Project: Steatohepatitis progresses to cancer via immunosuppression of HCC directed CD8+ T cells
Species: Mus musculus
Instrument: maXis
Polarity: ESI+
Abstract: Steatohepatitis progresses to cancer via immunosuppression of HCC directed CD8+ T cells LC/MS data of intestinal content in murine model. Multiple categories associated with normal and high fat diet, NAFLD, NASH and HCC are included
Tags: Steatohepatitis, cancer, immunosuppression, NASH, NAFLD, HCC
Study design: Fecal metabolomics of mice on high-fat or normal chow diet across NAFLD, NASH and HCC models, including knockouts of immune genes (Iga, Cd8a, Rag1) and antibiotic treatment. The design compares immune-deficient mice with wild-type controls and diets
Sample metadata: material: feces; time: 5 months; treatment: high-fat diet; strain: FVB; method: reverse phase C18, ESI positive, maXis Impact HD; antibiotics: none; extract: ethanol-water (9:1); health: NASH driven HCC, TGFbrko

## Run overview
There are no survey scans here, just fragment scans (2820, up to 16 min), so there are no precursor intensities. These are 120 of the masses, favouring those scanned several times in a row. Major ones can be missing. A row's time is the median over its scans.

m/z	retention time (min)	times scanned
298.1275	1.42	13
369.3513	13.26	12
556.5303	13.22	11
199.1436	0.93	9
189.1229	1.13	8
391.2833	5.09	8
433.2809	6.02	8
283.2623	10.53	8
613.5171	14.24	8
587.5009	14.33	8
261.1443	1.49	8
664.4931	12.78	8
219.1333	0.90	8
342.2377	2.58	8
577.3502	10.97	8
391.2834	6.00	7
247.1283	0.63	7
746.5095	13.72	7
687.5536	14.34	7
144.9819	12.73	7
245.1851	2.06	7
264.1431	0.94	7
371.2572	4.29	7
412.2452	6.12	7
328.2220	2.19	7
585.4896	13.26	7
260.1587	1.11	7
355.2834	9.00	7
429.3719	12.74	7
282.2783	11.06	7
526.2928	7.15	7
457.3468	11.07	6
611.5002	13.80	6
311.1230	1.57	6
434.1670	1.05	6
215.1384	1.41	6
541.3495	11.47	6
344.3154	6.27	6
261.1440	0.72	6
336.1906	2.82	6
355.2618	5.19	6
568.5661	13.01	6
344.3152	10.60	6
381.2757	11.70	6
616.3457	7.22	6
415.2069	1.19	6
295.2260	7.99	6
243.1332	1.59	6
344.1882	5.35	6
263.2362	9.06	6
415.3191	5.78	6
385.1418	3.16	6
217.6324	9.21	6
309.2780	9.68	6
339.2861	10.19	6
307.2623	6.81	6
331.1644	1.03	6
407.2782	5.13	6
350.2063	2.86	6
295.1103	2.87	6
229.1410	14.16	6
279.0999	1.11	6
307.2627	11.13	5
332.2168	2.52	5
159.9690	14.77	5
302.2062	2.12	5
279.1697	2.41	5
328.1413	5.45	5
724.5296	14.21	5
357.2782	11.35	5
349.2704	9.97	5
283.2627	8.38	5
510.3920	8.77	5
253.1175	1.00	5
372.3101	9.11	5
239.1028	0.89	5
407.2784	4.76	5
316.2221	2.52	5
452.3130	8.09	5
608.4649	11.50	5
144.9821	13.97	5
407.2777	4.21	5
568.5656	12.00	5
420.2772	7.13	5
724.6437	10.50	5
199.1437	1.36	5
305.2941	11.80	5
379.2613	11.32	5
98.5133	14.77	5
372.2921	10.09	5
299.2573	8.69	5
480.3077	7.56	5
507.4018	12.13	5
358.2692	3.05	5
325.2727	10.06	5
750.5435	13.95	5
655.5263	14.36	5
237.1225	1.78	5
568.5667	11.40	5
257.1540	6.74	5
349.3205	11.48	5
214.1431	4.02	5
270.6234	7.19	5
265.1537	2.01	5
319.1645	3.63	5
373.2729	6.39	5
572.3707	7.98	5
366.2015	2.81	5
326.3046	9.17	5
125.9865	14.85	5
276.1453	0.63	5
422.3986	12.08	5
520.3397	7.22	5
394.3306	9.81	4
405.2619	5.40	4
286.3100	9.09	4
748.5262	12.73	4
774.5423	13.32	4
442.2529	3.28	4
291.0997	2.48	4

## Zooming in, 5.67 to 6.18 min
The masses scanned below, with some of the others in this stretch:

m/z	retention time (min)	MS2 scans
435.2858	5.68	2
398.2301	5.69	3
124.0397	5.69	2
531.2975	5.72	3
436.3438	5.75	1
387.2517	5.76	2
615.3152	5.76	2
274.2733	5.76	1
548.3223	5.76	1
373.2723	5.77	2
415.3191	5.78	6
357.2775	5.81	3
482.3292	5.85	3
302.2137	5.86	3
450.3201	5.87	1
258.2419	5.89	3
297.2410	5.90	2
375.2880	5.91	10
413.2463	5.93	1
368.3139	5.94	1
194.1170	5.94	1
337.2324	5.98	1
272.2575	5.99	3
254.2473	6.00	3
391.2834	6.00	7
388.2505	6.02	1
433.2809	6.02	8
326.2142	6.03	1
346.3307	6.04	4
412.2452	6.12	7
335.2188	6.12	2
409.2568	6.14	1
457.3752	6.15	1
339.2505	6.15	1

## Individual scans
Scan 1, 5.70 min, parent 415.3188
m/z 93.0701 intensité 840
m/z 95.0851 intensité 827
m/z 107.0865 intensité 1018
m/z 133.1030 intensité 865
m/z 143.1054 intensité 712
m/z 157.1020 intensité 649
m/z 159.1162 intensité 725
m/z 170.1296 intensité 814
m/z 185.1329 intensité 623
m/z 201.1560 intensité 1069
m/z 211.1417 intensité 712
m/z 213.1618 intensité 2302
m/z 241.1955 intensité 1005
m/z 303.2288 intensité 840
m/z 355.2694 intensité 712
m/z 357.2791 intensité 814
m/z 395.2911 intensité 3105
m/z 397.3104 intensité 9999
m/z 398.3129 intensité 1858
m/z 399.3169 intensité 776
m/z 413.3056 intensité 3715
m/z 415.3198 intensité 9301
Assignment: Composition C27H43O3+; not identified further.

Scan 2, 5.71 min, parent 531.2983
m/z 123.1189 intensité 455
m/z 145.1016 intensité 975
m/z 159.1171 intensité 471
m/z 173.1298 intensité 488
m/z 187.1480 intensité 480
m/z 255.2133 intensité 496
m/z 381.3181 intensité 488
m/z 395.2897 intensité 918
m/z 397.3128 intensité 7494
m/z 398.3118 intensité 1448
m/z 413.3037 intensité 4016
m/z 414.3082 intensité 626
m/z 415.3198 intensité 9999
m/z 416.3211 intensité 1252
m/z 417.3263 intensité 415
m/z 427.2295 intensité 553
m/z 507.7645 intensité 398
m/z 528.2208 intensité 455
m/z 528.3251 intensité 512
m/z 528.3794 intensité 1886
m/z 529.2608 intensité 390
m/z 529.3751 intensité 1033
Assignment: Composition C27H47O8S+; not identified further. Much of the strong signal is not assigned to this ion.

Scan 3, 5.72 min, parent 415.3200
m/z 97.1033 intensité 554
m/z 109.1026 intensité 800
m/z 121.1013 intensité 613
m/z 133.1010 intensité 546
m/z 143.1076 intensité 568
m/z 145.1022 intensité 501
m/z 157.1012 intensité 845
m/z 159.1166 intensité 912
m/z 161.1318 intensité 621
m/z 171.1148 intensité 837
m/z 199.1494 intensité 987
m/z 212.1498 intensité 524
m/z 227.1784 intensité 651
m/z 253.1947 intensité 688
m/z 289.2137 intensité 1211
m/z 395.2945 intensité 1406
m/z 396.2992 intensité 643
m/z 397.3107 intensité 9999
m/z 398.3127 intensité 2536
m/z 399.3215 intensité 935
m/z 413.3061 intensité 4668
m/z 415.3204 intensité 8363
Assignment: [M+H-2H2O]+ of C27H46O5; probably trihydroxycholestanoic acid, CC(CCCC(C)C1CCC2C3C(O)CC4CC(O)CCC4(C)C3CC(O)C12C)C(=O)O or a near isomer. Estimated probability 0.72.
Annotated peaks: 121.1013 = C9H13+; 133.1010 = C10H13+; 143.1076 = C8H15O2+; 145.1022 = C11H13+; 157.1012 = C12H13+; 159.1166 = C12H15+; 161.1318 = C12H17+; 199.1494 = C15H19+; 253.1947 = C19H25+ loss of C8H18O3; 397.3107 = C27H41O2+ loss of H2O; 415.3204 = C27H43O3+ (precursor)
Candidates for C27H46O5 [M+H-2H2O]+, with the chance of each: trihydroxycholestanoic acid, CC(CCCC(C)C1CCC2C3C(O)CC4CC(O)CCC4(C)C3CC(O)C12C)C(=O)O (20%); CC(CCCC(C)C1CC(O)C2C3C(O)CC4CC(O)CCC4(C)C3CCC12C)C(=O)O (4%); CCC1C(O)C2C(CC(O)C3(C)C(C(C)CC(C)C(=O)O)CCC23)C2(C)CCC(O)CC12 (3%); other (73%)

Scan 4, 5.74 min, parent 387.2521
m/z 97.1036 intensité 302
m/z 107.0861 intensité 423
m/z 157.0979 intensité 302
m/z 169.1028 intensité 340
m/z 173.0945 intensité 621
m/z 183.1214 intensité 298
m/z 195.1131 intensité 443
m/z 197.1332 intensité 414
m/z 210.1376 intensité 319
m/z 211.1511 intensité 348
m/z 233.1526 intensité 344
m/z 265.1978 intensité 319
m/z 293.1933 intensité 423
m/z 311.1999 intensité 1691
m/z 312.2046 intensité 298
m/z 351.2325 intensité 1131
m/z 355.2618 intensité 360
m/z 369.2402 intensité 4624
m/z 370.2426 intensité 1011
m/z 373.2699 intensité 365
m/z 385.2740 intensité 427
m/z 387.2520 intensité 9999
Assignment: Composition C24H35O4+; not identified further. This scan alone may not settle the call.

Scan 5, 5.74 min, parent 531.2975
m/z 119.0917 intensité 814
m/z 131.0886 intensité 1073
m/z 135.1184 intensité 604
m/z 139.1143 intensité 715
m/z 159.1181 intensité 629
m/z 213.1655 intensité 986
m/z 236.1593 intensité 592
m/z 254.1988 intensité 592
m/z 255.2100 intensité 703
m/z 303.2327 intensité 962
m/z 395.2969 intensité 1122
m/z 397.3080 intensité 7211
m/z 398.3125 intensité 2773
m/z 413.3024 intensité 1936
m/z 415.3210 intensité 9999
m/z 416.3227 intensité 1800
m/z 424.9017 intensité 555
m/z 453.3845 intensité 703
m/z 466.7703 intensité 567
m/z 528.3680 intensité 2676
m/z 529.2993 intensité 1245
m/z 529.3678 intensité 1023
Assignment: Composition C27H47O8S+; not identified further. Much of the strong signal is not assigned to this ion.

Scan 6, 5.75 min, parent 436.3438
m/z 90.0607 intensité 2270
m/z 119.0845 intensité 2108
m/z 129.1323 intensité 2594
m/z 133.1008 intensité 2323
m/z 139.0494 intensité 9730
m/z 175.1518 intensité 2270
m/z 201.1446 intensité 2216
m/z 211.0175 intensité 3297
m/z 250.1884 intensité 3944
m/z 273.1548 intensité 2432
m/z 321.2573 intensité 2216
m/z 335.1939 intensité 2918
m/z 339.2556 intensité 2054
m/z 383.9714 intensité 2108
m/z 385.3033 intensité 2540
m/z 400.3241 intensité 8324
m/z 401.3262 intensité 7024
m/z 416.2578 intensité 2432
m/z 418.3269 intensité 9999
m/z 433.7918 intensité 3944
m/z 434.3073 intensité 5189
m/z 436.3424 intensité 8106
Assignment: Ion formula probably C26H46NO4+. This scan alone may not settle the call.

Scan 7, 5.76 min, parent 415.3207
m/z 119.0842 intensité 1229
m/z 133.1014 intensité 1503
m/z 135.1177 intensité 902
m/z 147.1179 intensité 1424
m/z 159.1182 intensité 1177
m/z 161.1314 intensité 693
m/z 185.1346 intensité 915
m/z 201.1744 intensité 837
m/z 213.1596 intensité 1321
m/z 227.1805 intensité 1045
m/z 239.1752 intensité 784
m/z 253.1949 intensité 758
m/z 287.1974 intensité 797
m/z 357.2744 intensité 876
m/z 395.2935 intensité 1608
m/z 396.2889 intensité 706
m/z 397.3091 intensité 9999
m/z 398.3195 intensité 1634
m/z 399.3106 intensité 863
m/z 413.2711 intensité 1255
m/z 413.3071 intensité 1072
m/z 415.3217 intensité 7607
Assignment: Composition C27H43O3+; not identified further. Estimated probability 0.99. Class: Steroids and steroid derivatives.
Annotated peaks: 133.1014 = C10H13+; 135.1177 = C10H15+; 147.1179 = C11H15+; 227.1805 = C17H23+ loss of C10H20O3; 253.1949 = C19H25+ loss of C8H18O3; 397.3091 = C27H41O2+ loss of H2O; 398.3195 = C27H42O2+•; 415.3217 = C27H43O3+ (precursor)

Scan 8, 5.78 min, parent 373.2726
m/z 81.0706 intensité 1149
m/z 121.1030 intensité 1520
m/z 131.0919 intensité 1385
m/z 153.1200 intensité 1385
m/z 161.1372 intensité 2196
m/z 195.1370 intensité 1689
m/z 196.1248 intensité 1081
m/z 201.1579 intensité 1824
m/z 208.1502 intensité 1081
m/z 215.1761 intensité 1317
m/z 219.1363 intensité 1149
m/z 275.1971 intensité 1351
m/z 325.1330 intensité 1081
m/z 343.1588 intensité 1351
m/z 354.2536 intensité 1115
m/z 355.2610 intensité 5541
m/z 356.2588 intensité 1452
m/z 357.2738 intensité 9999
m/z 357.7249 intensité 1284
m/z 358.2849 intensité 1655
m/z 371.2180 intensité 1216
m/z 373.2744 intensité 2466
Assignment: Ion formula probably C24H37O3+. Much of the strong signal is not assigned to this ion.

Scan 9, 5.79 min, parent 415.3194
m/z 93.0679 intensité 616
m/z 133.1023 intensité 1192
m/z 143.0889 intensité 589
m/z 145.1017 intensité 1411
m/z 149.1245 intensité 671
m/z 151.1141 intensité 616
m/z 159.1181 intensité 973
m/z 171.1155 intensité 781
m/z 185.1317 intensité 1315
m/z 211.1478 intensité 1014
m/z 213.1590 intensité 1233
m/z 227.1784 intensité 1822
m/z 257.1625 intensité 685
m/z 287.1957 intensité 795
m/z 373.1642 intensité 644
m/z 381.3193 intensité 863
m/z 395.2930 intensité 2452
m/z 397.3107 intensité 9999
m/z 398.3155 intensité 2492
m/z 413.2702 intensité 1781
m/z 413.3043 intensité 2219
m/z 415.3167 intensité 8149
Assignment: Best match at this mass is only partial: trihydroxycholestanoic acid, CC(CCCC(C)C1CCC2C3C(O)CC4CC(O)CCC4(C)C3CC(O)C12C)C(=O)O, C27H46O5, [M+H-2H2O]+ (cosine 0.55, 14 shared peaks). Candidate ion formulas, none certain: C27H43O3+ 0.94. Assuming C27H43O3+: fragments: 397.3107 C27H41O2+, 211.1478 C16H19+, 159.1181 C12H15+, 145.1017 C11H13+, 133.1023 C10H13+. Losses from the precursor: H2O to 397.3107.

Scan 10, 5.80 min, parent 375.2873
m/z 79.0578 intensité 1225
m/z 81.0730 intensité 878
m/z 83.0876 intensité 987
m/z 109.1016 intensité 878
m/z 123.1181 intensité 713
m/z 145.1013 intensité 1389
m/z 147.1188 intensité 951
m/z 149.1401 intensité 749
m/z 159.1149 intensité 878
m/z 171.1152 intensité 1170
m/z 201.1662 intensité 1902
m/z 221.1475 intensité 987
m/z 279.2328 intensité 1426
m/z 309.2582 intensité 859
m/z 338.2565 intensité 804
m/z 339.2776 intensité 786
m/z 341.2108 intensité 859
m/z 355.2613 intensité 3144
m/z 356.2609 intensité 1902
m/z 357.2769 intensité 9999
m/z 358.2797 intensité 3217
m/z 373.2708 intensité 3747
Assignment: Composition C24H39O3+; not identified further. This scan alone may not settle the call.

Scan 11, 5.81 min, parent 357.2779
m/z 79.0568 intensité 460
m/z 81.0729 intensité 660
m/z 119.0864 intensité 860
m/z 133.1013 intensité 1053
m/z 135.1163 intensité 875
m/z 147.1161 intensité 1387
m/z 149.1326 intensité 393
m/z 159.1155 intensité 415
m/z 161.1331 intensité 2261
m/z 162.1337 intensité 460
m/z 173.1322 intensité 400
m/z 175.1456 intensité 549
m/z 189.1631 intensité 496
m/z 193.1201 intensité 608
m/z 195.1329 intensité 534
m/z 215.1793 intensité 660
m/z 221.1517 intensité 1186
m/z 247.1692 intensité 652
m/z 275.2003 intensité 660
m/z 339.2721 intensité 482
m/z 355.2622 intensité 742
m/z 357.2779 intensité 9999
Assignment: Composition C24H37O2+; not identified further.

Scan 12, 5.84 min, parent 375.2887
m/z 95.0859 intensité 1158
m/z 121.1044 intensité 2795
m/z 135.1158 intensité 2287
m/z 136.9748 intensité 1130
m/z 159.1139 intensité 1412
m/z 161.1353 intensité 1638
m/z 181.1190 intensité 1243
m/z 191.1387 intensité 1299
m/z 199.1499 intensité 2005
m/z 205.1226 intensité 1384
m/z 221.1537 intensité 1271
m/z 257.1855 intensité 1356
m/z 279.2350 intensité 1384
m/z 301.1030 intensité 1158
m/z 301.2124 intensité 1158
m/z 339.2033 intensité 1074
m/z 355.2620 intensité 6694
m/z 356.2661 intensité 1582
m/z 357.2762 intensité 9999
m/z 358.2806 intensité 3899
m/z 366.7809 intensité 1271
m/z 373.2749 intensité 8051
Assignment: Composition C24H39O3+; not identified further.

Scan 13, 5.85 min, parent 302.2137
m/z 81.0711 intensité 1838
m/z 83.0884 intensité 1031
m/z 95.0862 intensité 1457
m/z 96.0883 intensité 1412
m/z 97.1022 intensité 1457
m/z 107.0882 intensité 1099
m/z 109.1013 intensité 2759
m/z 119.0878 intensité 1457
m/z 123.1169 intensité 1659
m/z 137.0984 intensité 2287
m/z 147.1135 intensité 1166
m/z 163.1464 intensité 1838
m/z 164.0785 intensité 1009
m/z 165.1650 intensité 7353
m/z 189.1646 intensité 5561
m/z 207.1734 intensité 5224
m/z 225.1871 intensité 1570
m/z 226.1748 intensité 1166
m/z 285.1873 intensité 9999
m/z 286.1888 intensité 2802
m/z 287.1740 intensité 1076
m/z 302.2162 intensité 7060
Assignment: Ion formula probably C16H32NO2S+. This scan alone may not settle the call. Estimated probability 0.80.
Annotated peaks: 95.0862 = C7H11+; 97.1022 = C7H13+; 109.1013 = C8H13+ loss of C8H19NO2S; 123.1169 = C9H15+ loss of C7H17NO2S; 165.1650 = C12H21+ loss of C4H11NO2S; 189.1646 = C14H21+; 285.1873 = C16H29O2S+ loss of NH3; 302.2162 = C16H32NO2S+ (precursor)

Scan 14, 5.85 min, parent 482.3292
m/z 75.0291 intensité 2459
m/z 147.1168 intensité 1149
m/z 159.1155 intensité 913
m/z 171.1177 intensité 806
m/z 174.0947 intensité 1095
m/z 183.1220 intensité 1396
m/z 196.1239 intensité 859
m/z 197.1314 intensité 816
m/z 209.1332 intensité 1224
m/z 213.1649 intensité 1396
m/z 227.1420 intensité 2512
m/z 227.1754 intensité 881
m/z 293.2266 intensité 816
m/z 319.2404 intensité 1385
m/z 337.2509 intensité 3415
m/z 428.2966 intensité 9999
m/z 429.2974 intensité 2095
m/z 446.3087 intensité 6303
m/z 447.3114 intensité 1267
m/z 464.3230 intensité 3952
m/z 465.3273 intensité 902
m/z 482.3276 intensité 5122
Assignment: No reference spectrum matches. No confident formula. Losses from the precursor: 2 H2O to 446.3087. Low-mass fragments fit 171.1177 C13H15+, 147.1168 C11H15+.

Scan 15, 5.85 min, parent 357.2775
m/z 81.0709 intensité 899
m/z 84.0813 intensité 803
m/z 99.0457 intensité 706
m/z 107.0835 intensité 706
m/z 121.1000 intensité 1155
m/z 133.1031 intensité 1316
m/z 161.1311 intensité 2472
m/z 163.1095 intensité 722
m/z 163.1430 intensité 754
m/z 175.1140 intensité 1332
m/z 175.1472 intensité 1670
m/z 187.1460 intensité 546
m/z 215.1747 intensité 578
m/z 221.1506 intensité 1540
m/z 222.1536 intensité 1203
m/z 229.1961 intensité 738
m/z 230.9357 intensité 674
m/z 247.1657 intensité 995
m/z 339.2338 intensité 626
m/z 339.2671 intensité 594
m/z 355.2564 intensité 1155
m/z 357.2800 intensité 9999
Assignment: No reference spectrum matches. No confident formula. Losses from the precursor: H2O to 339.2671. Low-mass fragments fit 84.0813 C5H10N+.

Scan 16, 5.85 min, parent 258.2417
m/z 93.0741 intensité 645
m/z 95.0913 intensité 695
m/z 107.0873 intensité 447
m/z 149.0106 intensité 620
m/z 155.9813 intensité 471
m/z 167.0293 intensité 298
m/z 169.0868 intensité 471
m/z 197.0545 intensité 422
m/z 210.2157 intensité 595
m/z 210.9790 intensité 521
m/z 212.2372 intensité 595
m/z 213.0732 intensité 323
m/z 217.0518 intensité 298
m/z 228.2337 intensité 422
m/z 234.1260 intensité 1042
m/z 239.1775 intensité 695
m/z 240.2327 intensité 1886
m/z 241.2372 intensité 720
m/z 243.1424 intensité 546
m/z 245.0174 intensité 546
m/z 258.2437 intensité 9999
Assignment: Composition C15H32NO2+; not identified further.

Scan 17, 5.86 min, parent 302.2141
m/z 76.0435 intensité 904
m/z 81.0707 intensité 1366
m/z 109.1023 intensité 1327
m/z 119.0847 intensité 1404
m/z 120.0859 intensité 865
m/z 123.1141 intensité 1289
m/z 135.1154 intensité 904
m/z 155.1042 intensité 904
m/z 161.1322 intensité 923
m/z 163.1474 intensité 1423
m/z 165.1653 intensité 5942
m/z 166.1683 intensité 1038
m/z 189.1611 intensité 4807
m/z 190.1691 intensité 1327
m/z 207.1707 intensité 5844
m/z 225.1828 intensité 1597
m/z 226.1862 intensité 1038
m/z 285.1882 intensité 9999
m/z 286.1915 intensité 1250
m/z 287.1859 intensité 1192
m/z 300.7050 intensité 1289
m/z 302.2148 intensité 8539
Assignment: Ion formula probably C16H32NO2S+. This scan alone may not settle the call.

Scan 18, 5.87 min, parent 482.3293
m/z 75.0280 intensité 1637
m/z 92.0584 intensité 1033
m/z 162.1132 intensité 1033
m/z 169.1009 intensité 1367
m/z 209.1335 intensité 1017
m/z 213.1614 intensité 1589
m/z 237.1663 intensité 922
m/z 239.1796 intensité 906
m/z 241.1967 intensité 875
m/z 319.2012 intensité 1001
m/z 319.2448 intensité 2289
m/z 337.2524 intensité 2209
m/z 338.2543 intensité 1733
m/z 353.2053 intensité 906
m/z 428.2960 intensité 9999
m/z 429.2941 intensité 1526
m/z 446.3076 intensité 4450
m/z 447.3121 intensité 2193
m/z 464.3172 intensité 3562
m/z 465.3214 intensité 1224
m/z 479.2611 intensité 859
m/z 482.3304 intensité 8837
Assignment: [M+H]+ of C27H47NO4S; a weak lead is CSCCNC(=O)CCC(C)C1CCC2C3C(O)CC4CC(O)CCC4(C)C3CC(O)C12C or something close to it. This scan alone may not settle the call. Estimated probability 0.52.
Annotated peaks: 162.1132 = C7H16NO3+; 169.1009 = C13H13+; 209.1335 = C16H17+; 239.1796 = C18H23+; 241.1967 = C18H25+; 319.2448 = C21H35S+ loss of C6H13NO4; 337.2524 = C24H33O+; 446.3076 = C27H44NO2S+ loss of 2 H2O; 482.3304 = C27H48NO4S+ (precursor)
Candidates for C27H47NO4S [M+H]+, with the chance of each: CSCCNC(=O)CCC(C)C1CCC2C3C(O)CC4CC(O)CCC4(C)C3CC(O)C12C (37%); CSCCNC(=O)CCC(C)C1CCC2C3C(O)C(O)C4CC(O)CCC4(C)C3CCC12C (11%); other (52%)

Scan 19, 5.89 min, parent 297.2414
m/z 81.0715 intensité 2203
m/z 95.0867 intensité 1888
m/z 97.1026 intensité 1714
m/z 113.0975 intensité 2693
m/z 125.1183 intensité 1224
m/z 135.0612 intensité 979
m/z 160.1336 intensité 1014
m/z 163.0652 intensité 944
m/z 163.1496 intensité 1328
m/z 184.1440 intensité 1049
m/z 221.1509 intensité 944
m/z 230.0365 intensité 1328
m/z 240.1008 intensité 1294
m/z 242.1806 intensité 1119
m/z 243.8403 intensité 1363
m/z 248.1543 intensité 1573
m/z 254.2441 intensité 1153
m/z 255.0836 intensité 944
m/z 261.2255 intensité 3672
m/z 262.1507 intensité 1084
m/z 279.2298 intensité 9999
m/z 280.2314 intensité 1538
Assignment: Composition C18H33O3+; not identified further.

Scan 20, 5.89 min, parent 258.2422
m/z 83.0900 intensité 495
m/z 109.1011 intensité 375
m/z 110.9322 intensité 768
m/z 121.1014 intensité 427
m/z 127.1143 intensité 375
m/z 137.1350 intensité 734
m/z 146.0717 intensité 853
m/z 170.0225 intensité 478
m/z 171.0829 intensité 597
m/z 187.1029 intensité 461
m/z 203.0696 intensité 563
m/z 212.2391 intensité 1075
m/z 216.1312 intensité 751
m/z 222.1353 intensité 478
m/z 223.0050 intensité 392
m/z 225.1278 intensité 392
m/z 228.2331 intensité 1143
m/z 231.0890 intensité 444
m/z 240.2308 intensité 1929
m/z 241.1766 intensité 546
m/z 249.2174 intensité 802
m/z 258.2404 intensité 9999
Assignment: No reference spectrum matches. No confident formula. Losses from the precursor: CH2O to 228.2331.

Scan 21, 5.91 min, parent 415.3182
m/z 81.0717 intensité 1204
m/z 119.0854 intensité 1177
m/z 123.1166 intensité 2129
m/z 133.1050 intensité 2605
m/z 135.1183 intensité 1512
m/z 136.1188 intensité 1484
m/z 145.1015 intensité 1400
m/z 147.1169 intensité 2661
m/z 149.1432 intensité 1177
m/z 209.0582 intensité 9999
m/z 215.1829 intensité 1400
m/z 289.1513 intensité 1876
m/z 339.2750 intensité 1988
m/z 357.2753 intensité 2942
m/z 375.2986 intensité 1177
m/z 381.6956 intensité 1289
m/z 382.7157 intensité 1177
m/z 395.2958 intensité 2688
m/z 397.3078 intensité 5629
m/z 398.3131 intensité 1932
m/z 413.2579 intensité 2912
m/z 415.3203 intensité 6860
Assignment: Composition C27H43O3+; not identified further. This scan alone may not settle the call.

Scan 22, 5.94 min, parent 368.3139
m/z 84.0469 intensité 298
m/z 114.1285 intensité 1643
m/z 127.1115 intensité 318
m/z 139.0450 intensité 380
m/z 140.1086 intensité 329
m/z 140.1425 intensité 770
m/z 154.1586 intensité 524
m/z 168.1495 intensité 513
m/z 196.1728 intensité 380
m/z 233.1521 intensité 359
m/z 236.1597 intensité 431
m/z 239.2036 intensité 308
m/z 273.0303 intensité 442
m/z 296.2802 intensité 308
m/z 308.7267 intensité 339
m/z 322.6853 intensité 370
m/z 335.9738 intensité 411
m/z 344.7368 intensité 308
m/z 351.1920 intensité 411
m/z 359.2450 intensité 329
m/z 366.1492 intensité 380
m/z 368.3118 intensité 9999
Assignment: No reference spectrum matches. No confident formula. Low-mass fragments fit 168.1495 C9H18N3+, 154.1586 C10H20N+, 114.1285 C7H16N+.

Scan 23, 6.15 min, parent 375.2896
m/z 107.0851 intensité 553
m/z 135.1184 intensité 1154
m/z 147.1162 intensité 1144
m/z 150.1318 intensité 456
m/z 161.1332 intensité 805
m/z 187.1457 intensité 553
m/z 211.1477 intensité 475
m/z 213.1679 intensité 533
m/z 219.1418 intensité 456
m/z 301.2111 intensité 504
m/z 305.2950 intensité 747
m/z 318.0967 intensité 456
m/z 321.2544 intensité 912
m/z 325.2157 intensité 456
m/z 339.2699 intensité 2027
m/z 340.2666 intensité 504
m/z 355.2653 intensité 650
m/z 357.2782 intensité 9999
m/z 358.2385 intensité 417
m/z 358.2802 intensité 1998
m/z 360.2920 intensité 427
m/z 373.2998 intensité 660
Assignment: Likely formula C24H38O3 ([M+H]+, ion C24H39O3+). Estimated probability 0.85. Class: Steroids and steroid derivatives.
Annotated peaks: 107.0851 = C8H11+; 147.1162 = C11H15+; 161.1332 = C12H17+; 339.2699 = C24H35O+ loss of 2 H2O; 357.2782 = C24H37O2+ loss of H2O

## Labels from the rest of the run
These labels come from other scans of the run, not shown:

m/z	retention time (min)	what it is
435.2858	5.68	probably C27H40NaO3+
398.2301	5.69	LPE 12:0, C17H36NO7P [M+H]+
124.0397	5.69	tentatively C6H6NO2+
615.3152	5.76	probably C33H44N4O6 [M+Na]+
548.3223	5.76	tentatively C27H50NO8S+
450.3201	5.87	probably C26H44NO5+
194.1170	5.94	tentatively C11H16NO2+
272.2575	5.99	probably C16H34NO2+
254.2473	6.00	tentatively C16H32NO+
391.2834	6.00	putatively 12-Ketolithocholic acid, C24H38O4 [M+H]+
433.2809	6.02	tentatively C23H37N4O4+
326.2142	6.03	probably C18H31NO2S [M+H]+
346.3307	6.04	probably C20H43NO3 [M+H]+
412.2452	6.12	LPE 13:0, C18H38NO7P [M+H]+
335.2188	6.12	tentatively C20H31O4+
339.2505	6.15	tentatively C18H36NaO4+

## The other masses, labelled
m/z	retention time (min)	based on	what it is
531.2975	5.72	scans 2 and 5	probably C27H47O8S+ (the spectrum may be mixed)
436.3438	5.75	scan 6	tentatively C26H46NO4+
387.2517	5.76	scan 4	probably C24H35O4+
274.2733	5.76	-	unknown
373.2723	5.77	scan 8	tentatively C24H37O3+ (the spectrum may be mixed)
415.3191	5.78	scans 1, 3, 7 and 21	likely trihydroxycholestanoic acid or an isomer, C27H46O5 [M+H-2H2O]+
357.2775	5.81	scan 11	probably C24H37O2+
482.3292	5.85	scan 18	tentatively CSCCNC(=O)CCC(C)C1CCC2C3C(O)CC4CC(O)CCC4(C)C3CC(O)C12C or an isomer, C27H47NO4S [M+H]+
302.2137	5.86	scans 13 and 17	tentatively C16H32NO2S+
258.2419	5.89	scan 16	probably C15H32NO2+
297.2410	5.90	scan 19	probably C18H33O3+
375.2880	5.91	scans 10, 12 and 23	probably C24H38O3 [M+H]+
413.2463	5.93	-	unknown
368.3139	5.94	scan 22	unknown
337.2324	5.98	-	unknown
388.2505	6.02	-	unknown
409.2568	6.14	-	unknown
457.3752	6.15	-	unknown